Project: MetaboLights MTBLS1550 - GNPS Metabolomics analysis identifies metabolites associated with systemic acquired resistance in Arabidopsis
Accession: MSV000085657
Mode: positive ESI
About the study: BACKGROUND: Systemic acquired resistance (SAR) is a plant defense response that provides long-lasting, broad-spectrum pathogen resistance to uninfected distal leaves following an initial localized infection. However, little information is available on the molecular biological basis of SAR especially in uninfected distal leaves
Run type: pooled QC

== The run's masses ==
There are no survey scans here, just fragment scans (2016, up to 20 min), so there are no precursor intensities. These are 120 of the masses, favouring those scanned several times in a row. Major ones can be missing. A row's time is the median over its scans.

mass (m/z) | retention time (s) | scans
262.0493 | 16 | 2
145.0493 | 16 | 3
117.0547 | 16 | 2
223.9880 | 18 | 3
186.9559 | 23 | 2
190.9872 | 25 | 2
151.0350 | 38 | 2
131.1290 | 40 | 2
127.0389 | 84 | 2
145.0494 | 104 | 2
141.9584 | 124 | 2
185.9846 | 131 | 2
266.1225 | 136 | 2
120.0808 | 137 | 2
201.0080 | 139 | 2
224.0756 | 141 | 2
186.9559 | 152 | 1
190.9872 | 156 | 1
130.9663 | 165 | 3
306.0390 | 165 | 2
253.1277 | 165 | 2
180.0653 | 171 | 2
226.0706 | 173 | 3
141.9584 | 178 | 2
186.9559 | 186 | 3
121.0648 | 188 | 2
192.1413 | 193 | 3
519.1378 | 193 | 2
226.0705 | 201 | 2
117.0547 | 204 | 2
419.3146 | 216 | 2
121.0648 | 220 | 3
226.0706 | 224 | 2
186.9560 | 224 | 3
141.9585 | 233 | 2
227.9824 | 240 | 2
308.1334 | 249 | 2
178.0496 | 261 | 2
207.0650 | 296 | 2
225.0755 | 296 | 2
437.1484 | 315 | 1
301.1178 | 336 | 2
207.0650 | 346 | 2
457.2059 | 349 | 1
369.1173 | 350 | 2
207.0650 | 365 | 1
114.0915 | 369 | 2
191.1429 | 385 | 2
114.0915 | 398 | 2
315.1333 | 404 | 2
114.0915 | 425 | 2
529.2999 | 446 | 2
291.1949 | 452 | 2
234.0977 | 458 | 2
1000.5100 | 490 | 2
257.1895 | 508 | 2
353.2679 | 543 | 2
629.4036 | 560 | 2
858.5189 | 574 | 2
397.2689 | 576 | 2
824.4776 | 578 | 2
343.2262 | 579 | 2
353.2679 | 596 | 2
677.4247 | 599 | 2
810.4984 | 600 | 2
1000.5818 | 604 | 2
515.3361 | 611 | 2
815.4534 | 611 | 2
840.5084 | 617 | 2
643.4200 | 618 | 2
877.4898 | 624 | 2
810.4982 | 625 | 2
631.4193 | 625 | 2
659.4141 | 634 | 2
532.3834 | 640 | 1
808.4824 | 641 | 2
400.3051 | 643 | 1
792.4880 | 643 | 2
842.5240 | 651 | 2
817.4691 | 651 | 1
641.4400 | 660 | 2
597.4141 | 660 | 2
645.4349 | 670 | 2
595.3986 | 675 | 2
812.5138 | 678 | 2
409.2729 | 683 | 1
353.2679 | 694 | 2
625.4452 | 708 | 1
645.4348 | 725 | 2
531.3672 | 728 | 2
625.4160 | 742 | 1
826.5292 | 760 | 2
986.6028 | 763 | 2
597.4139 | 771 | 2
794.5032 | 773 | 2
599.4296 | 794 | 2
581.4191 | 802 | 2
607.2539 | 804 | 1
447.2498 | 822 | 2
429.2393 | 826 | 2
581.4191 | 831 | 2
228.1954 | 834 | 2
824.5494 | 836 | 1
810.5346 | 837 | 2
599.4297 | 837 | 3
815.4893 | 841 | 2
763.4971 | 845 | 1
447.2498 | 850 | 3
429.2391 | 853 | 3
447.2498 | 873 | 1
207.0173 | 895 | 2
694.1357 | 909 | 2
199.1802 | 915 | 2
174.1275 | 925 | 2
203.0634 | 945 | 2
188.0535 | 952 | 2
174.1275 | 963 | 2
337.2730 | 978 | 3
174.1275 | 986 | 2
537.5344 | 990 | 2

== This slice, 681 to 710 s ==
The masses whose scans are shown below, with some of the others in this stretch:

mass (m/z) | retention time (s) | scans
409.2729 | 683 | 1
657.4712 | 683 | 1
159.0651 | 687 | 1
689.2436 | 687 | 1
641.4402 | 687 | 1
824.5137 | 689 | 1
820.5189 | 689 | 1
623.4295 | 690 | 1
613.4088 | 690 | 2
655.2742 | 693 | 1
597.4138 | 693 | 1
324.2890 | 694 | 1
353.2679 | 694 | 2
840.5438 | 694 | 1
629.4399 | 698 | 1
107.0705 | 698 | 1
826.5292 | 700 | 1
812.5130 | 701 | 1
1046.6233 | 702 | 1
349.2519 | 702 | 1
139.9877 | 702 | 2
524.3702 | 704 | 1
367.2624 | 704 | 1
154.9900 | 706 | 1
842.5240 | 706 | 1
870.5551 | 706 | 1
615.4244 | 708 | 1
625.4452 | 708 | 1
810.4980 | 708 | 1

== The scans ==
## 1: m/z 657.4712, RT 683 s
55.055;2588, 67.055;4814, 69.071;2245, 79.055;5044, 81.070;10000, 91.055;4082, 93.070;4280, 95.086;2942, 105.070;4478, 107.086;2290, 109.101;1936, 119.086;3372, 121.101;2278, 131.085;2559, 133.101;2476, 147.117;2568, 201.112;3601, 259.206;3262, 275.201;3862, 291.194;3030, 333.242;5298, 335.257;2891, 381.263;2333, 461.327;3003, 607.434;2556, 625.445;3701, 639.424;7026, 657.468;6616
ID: Small ions: 147.117 C11H15+, 133.101 C10H13+, 131.085 C10H11+, 121.101 C9H13+, 119.086 C9H11+, 109.101 C8H13+, 107.086 C8H11+, 105.070 C8H9+, 95.086 C7H11+, 93.070 C7H9+, 91.055 C7H7+, 81.070 C6H9+, 79.055 C6H7+.

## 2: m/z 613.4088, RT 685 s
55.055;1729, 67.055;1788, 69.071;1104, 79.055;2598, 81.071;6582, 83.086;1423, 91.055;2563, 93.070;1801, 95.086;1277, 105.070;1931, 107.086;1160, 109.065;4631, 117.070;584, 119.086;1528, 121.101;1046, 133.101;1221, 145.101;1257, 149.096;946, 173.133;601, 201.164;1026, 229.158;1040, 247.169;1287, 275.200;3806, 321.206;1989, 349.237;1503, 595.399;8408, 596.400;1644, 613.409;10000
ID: Losses from the precursor: H2O to 595.399. Small ions: 173.133 C13H17+, 149.096 C10H13O+, 145.101 C11H13+, 133.101 C10H13+, 121.101 C9H13+, 119.086 C9H11+, 117.070 C9H9+, 109.065 C7H9O+, 107.086 C8H11+, 105.070 C8H9+, 95.086 C7H11+, 93.070 C7H9+, 91.055 C7H7+, 83.086 C6H11+, 79.055 C6H7+, 67.055 C5H7+.

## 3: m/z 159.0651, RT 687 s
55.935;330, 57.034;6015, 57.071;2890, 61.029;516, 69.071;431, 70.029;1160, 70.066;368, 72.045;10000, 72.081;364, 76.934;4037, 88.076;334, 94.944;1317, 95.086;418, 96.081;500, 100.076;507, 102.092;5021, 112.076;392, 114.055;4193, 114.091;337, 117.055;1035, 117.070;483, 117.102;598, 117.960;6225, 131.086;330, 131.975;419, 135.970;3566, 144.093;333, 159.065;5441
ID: Ion formula probably C7H11O4+. This spectrum alone may not be enough to confirm it.

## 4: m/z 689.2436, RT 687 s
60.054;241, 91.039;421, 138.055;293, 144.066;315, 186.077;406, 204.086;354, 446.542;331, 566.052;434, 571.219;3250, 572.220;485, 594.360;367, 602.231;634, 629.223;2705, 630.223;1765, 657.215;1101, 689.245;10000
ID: Losses from the precursor: C2H4O2 to 629.223. Small ions: 144.066 C6H10NO3+, 138.055 C7H8NO2+, 91.039 C3H7O3+.

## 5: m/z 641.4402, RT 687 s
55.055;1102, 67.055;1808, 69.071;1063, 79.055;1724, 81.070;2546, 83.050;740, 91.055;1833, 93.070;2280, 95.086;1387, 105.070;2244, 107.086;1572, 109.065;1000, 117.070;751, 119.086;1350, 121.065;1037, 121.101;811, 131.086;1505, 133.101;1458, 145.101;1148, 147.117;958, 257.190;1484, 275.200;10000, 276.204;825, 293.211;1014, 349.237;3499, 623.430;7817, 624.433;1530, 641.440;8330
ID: Ion formula probably C39H61O7+. Estimated probability 0.72.
Peak assignments: 641.440: precursor; 623.430: C39H59O6+ (H2O lost); 293.211: C18H29O3+; 275.200: C18H27O2+; 257.190: C18H25O+; 147.117: C11H15+; 145.101: C11H13+; 133.101: C10H13+; 131.086: C10H11+; 121.101: C9H13+; 121.065: C8H9O+; 119.086: C9H11+; 117.070: C9H9+; 109.065: C7H9O+; 107.086: C8H11+; 105.070: C8H9+; 95.086: C7H11+; 93.070: C7H9+; 91.055: C7H7+; 83.050: C5H7O+; 81.070: C6H9+; 79.055: C6H7+; 69.071: C5H9+; 67.055: C5H7+; 55.055: C4H7+
Chance of each structure for C39H60O7 [M+H]+: CCC=CCC1C(=O)C=CC1CCCCCCCC(=O)OCC(CO)OC(=O)CCCCCCCC1C=CC(=O)C1CC=CCC (in silico), p=0.13; CCC=CCC1C(=O)C=CC1CCCCCCCC(=O)OCC(O)COC(=O)CCCCCCCC1C=CC(=O)C1CC=CCC (in silico), p=0.04; not listed, p=0.83

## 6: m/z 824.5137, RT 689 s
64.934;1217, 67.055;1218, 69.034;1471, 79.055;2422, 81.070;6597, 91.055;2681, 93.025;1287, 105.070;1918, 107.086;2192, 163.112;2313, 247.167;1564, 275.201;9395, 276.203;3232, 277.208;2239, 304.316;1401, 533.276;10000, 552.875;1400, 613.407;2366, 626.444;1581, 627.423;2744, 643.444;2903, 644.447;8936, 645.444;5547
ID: Small ions: 163.112 C11H15O+, 107.086 C8H11+, 105.070 C8H9+, 91.055 C7H7+, 81.070 C6H9+, 79.055 C6H7+.

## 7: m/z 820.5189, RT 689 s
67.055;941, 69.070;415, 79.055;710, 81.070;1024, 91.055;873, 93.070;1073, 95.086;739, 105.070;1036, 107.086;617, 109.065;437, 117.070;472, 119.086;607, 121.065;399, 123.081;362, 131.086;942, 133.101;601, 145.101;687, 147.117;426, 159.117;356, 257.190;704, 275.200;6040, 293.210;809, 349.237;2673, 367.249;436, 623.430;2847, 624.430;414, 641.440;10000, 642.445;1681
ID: Tentatively arabidopside B, CCC=CCC1C(=O)C=CC1CCCCCCCC(=O)OCC(COC1OC(CO)C(O)C(O)C1O)OC(=O)CCCCCCCC1C=CC(=O)C1CC=CCC or a related isomer (C45H70O12, [M+NH4]+). Estimated probability 0.52.
Peak assignments: 641.440: C39H61O7+ (C6H13NO5 lost); 623.430: C39H59O6+ (C6H15NO6 lost); 367.249: C21H35O5+; 349.237: C21H33O4+; 275.200: C18H27O2+; 257.190: C18H25O+; 147.117: C11H15+; 145.101: C11H13+; 133.101: C10H13+; 131.086: C10H11+; 119.086: C9H11+; 117.070: C9H9+; 109.065: C7H9O+; 107.086: C8H11+; 105.070: C8H9+; 95.086: C7H11+; 93.070: C7H9+; 91.055: C7H7+; 81.070: C6H9+; 79.055: C6H7+; 69.070: C5H9+; 67.055: C5H7+
Chance of each structure for C45H70O12 [M+NH4]+: arabidopside B, CCC=CCC1C(=O)C=CC1CCCCCCCC(=O)OCC(COC1OC(CO)C(O)C(O)C1O)OC(=O)CCCCCCCC1C=CC(=O)C1CC=CCC, p=0.43; not listed, p=0.57

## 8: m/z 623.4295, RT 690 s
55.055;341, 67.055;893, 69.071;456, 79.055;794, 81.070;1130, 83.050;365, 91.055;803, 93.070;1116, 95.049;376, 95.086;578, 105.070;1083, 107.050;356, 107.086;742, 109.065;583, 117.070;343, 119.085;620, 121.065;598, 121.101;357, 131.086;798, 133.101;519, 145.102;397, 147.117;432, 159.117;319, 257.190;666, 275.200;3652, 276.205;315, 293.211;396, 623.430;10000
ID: Ion formula probably C39H59O6+. This ion alone may not settle the call. Estimated probability 0.69.
Peak assignments: 623.430: precursor; 293.211: C18H29O3+; 275.200: C18H27O2+; 257.190: C18H25O+; 159.117: C12H15+; 147.117: C11H15+; 145.102: C11H13+; 133.101: C10H13+; 131.086: C10H11+; 121.101: C9H13+; 121.065: C8H9O+; 119.085: C9H11+; 117.070: C9H9+; 109.065: C7H9O+; 107.086: C8H11+; 107.050: C7H7O+; 105.070: C8H9+; 95.086: C7H11+; 95.049: C6H7O+; 93.070: C7H9+; 91.055: C7H7+; 83.050: C5H7O+; 81.070: C6H9+; 79.055: C6H7+; 69.071: C5H9+; 67.055: C5H7+; 55.055: C4H7+

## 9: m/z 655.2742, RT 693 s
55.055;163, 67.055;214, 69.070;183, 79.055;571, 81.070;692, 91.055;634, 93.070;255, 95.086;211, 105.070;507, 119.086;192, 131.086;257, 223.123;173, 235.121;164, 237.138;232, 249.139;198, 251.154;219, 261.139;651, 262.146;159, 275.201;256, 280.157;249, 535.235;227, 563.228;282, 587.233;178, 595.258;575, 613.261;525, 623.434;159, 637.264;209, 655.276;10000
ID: Losses from the precursor: H2O to 637.264. Small ions: 131.086 C10H11+, 119.086 C9H11+, 105.070 C8H9+, 95.086 C7H11+, 93.070 C7H9+, 91.055 C7H7+, 81.070 C6H9+, 79.055 C6H7+, 69.070 C5H9+.

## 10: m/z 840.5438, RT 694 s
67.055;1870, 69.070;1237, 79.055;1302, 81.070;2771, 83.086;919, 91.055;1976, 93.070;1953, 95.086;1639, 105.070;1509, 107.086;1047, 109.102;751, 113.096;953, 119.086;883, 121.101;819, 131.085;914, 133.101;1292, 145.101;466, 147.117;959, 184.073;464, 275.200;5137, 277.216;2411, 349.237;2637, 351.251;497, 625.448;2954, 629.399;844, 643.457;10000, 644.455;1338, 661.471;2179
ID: Small ions: 147.117 C11H15+, 133.101 C10H13+, 131.085 C10H11+, 121.101 C9H13+, 119.086 C9H11+, 113.096 C7H13O+, 109.102 C8H13+, 107.086 C8H11+, 105.070 C8H9+, 95.086 C7H11+, 93.070 C7H9+, 91.055 C7H7+, 83.086 C6H11+, 81.070 C6H9+, 79.055 C6H7+, 69.070 C5H9+.

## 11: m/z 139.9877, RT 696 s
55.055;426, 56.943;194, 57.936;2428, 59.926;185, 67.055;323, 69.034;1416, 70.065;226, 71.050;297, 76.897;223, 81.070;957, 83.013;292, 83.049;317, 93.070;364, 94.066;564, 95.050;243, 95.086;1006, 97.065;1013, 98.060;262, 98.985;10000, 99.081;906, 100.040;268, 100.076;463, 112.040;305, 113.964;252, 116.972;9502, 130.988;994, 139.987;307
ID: Unknown.

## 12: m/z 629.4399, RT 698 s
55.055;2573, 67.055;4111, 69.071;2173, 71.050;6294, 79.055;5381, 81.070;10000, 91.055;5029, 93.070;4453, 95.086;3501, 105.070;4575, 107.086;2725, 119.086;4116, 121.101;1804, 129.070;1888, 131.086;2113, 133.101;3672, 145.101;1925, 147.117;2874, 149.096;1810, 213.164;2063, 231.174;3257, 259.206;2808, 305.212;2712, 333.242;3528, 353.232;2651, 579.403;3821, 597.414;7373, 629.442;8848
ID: Losses from the precursor: CH4O to 597.414. Small ions: 149.096 C10H13O+, 147.117 C11H15+, 145.101 C11H13+, 133.101 C10H13+, 131.086 C10H11+, 129.070 C10H9+, 121.101 C9H13+, 119.086 C9H11+, 107.086 C8H11+, 105.070 C8H9+, 95.086 C7H11+, 93.070 C7H9+, 91.055 C7H7+, 81.070 C6H9+, 79.055 C6H7+.

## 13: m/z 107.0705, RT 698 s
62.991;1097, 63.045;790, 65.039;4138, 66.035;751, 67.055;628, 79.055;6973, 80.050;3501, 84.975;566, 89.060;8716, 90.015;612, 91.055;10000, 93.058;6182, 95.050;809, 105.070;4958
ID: Ion formula C4H11O3+; adduct and structure open. Much of the strong signal is not assigned to this ion.

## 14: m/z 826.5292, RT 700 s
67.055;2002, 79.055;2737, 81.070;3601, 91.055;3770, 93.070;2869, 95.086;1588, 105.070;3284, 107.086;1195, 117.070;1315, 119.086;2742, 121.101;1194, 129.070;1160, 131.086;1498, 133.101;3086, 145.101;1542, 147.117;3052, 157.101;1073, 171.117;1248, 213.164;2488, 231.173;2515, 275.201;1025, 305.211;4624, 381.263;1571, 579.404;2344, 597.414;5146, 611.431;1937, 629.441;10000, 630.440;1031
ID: Ion formula probably C44H76NO13+. This ion alone may not settle the call. Estimated probability 0.71.
Peak assignments: 629.441: C38H61O7+ (C6H15NO6 lost); 381.263: C22H37O5+; 305.211: C19H29O3+; 275.201: C18H27O2+; 213.164: C16H21+; 171.117: C13H15+; 157.101: C12H13+; 147.117: C11H15+; 145.101: C11H13+; 133.101: C10H13+; 131.086: C10H11+; 129.070: C10H9+; 121.101: C9H13+; 119.086: C9H11+; 117.070: C9H9+; 107.086: C8H11+; 105.070: C8H9+; 95.086: C7H11+; 93.070: C7H9+; 91.055: C7H7+; 81.070: C6H9+; 79.055: C6H7+; 67.055: C5H7+

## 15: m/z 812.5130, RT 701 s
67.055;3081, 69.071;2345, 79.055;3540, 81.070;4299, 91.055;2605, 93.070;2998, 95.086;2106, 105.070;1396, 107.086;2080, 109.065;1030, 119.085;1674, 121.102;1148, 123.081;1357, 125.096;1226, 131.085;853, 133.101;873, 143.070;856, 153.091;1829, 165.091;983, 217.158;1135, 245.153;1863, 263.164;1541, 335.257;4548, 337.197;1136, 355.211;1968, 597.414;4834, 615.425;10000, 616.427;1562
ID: Small ions: 165.091 C10H13O2+, 143.070 C7H11O3+, 133.101 C10H13+, 131.085 C10H11+, 125.096 C8H13O+, 123.081 C8H11O+, 119.085 C9H11+, 109.065 C7H9O+, 107.086 C8H11+, 105.070 C8H9+, 95.086 C7H11+, 93.070 C7H9+, 91.055 C7H7+, 81.070 C6H9+, 79.055 C6H7+.

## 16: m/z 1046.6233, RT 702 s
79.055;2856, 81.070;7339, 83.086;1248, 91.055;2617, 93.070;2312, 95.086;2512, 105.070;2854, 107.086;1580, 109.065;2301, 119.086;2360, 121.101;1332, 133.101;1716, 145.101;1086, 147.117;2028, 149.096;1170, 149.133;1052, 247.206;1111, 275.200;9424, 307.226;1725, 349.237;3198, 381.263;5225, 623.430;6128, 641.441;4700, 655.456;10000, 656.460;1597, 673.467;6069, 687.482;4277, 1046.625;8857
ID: Small ions: 149.133 C11H17+, 149.096 C10H13O+, 147.117 C11H15+, 133.101 C10H13+, 121.101 C9H13+, 119.086 C9H11+, 109.065 C7H9O+, 107.086 C8H11+, 105.070 C8H9+, 95.086 C7H11+, 93.070 C7H9+, 91.055 C7H7+, 83.086 C6H11+, 81.070 C6H9+, 79.055 C6H7+.

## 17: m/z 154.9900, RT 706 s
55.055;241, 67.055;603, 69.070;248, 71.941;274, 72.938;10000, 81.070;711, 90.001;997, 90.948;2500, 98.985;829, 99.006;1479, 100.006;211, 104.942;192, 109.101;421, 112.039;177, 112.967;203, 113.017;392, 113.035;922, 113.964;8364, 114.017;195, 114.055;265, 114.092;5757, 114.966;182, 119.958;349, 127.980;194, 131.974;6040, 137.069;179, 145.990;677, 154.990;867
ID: Likely iron adduct ion: FeC4H7N2O+. Estimated probability 0.91.

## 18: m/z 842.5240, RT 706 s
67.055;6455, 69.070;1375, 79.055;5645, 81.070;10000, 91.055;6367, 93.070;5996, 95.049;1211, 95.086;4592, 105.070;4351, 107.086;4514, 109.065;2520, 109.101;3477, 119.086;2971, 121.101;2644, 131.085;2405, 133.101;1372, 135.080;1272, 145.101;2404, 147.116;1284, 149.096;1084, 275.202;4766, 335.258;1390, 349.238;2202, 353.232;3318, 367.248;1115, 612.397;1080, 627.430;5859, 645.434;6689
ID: Small ions: 149.096 C10H13O+, 145.101 C11H13+, 133.101 C10H13+, 131.085 C10H11+, 121.101 C9H13+, 119.086 C9H11+, 109.101 C8H13+, 109.065 C7H9O+, 107.086 C8H11+, 105.070 C8H9+, 95.086 C7H11+, 95.049 C6H7O+, 93.070 C7H9+, 91.055 C7H7+, 81.070 C6H9+, 79.055 C6H7+, 69.070 C5H9+.

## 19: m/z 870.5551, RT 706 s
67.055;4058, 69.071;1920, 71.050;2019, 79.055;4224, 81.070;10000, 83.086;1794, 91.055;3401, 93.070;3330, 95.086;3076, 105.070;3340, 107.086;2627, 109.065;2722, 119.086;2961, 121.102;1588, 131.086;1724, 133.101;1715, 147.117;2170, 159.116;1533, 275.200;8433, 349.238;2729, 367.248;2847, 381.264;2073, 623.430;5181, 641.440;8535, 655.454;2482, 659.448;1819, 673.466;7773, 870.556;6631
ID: Small ions: 147.117 C11H15+, 133.101 C10H13+, 131.086 C10H11+, 121.102 C9H13+, 119.086 C9H11+, 109.065 C7H9O+, 107.086 C8H11+, 105.070 C8H9+, 95.086 C7H11+, 93.070 C7H9+, 91.055 C7H7+, 83.086 C6H11+, 81.070 C6H9+, 79.055 C6H7+, 71.050 C4H7O+.

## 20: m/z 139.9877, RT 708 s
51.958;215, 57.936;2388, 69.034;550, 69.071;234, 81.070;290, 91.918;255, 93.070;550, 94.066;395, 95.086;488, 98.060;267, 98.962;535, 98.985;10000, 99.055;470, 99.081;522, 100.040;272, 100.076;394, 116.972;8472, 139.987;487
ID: Not annotated.

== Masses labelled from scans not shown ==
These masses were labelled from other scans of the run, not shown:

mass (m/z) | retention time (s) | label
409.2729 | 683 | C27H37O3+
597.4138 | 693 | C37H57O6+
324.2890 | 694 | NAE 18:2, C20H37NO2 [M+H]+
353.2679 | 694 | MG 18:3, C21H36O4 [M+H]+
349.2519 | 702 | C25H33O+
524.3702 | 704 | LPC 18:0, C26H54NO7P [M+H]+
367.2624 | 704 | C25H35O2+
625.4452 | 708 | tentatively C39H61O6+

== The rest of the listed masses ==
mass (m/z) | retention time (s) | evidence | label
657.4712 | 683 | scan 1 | unknown
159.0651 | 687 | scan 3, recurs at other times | tentatively C7H11O4+ (perhaps background, or a peak's tail)
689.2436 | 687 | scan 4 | unknown
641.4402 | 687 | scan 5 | tentatively C39H61O7+
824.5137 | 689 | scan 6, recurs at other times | unknown (perhaps background, or a peak's tail)
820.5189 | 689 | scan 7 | tentatively arabidopside B or an isomer, C45H70O12 [M+NH4]+
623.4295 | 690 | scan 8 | tentatively C39H59O6+
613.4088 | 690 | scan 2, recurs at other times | unknown (perhaps background, or a peak's tail)
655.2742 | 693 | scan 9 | unknown
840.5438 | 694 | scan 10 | unknown
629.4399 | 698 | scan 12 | unknown
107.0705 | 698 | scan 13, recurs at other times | probably C4H11O3+ (the spectrum may be mixed) (perhaps background, or a peak's tail)
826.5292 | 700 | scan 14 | tentatively C44H76NO13+
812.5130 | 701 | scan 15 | unknown
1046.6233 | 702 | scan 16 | unknown
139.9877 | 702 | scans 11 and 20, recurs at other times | unknown (perhaps background, or a peak's tail)
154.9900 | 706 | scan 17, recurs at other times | probably an iron adduct ion (perhaps background, or a peak's tail)
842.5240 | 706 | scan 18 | unknown
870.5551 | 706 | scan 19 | unknown
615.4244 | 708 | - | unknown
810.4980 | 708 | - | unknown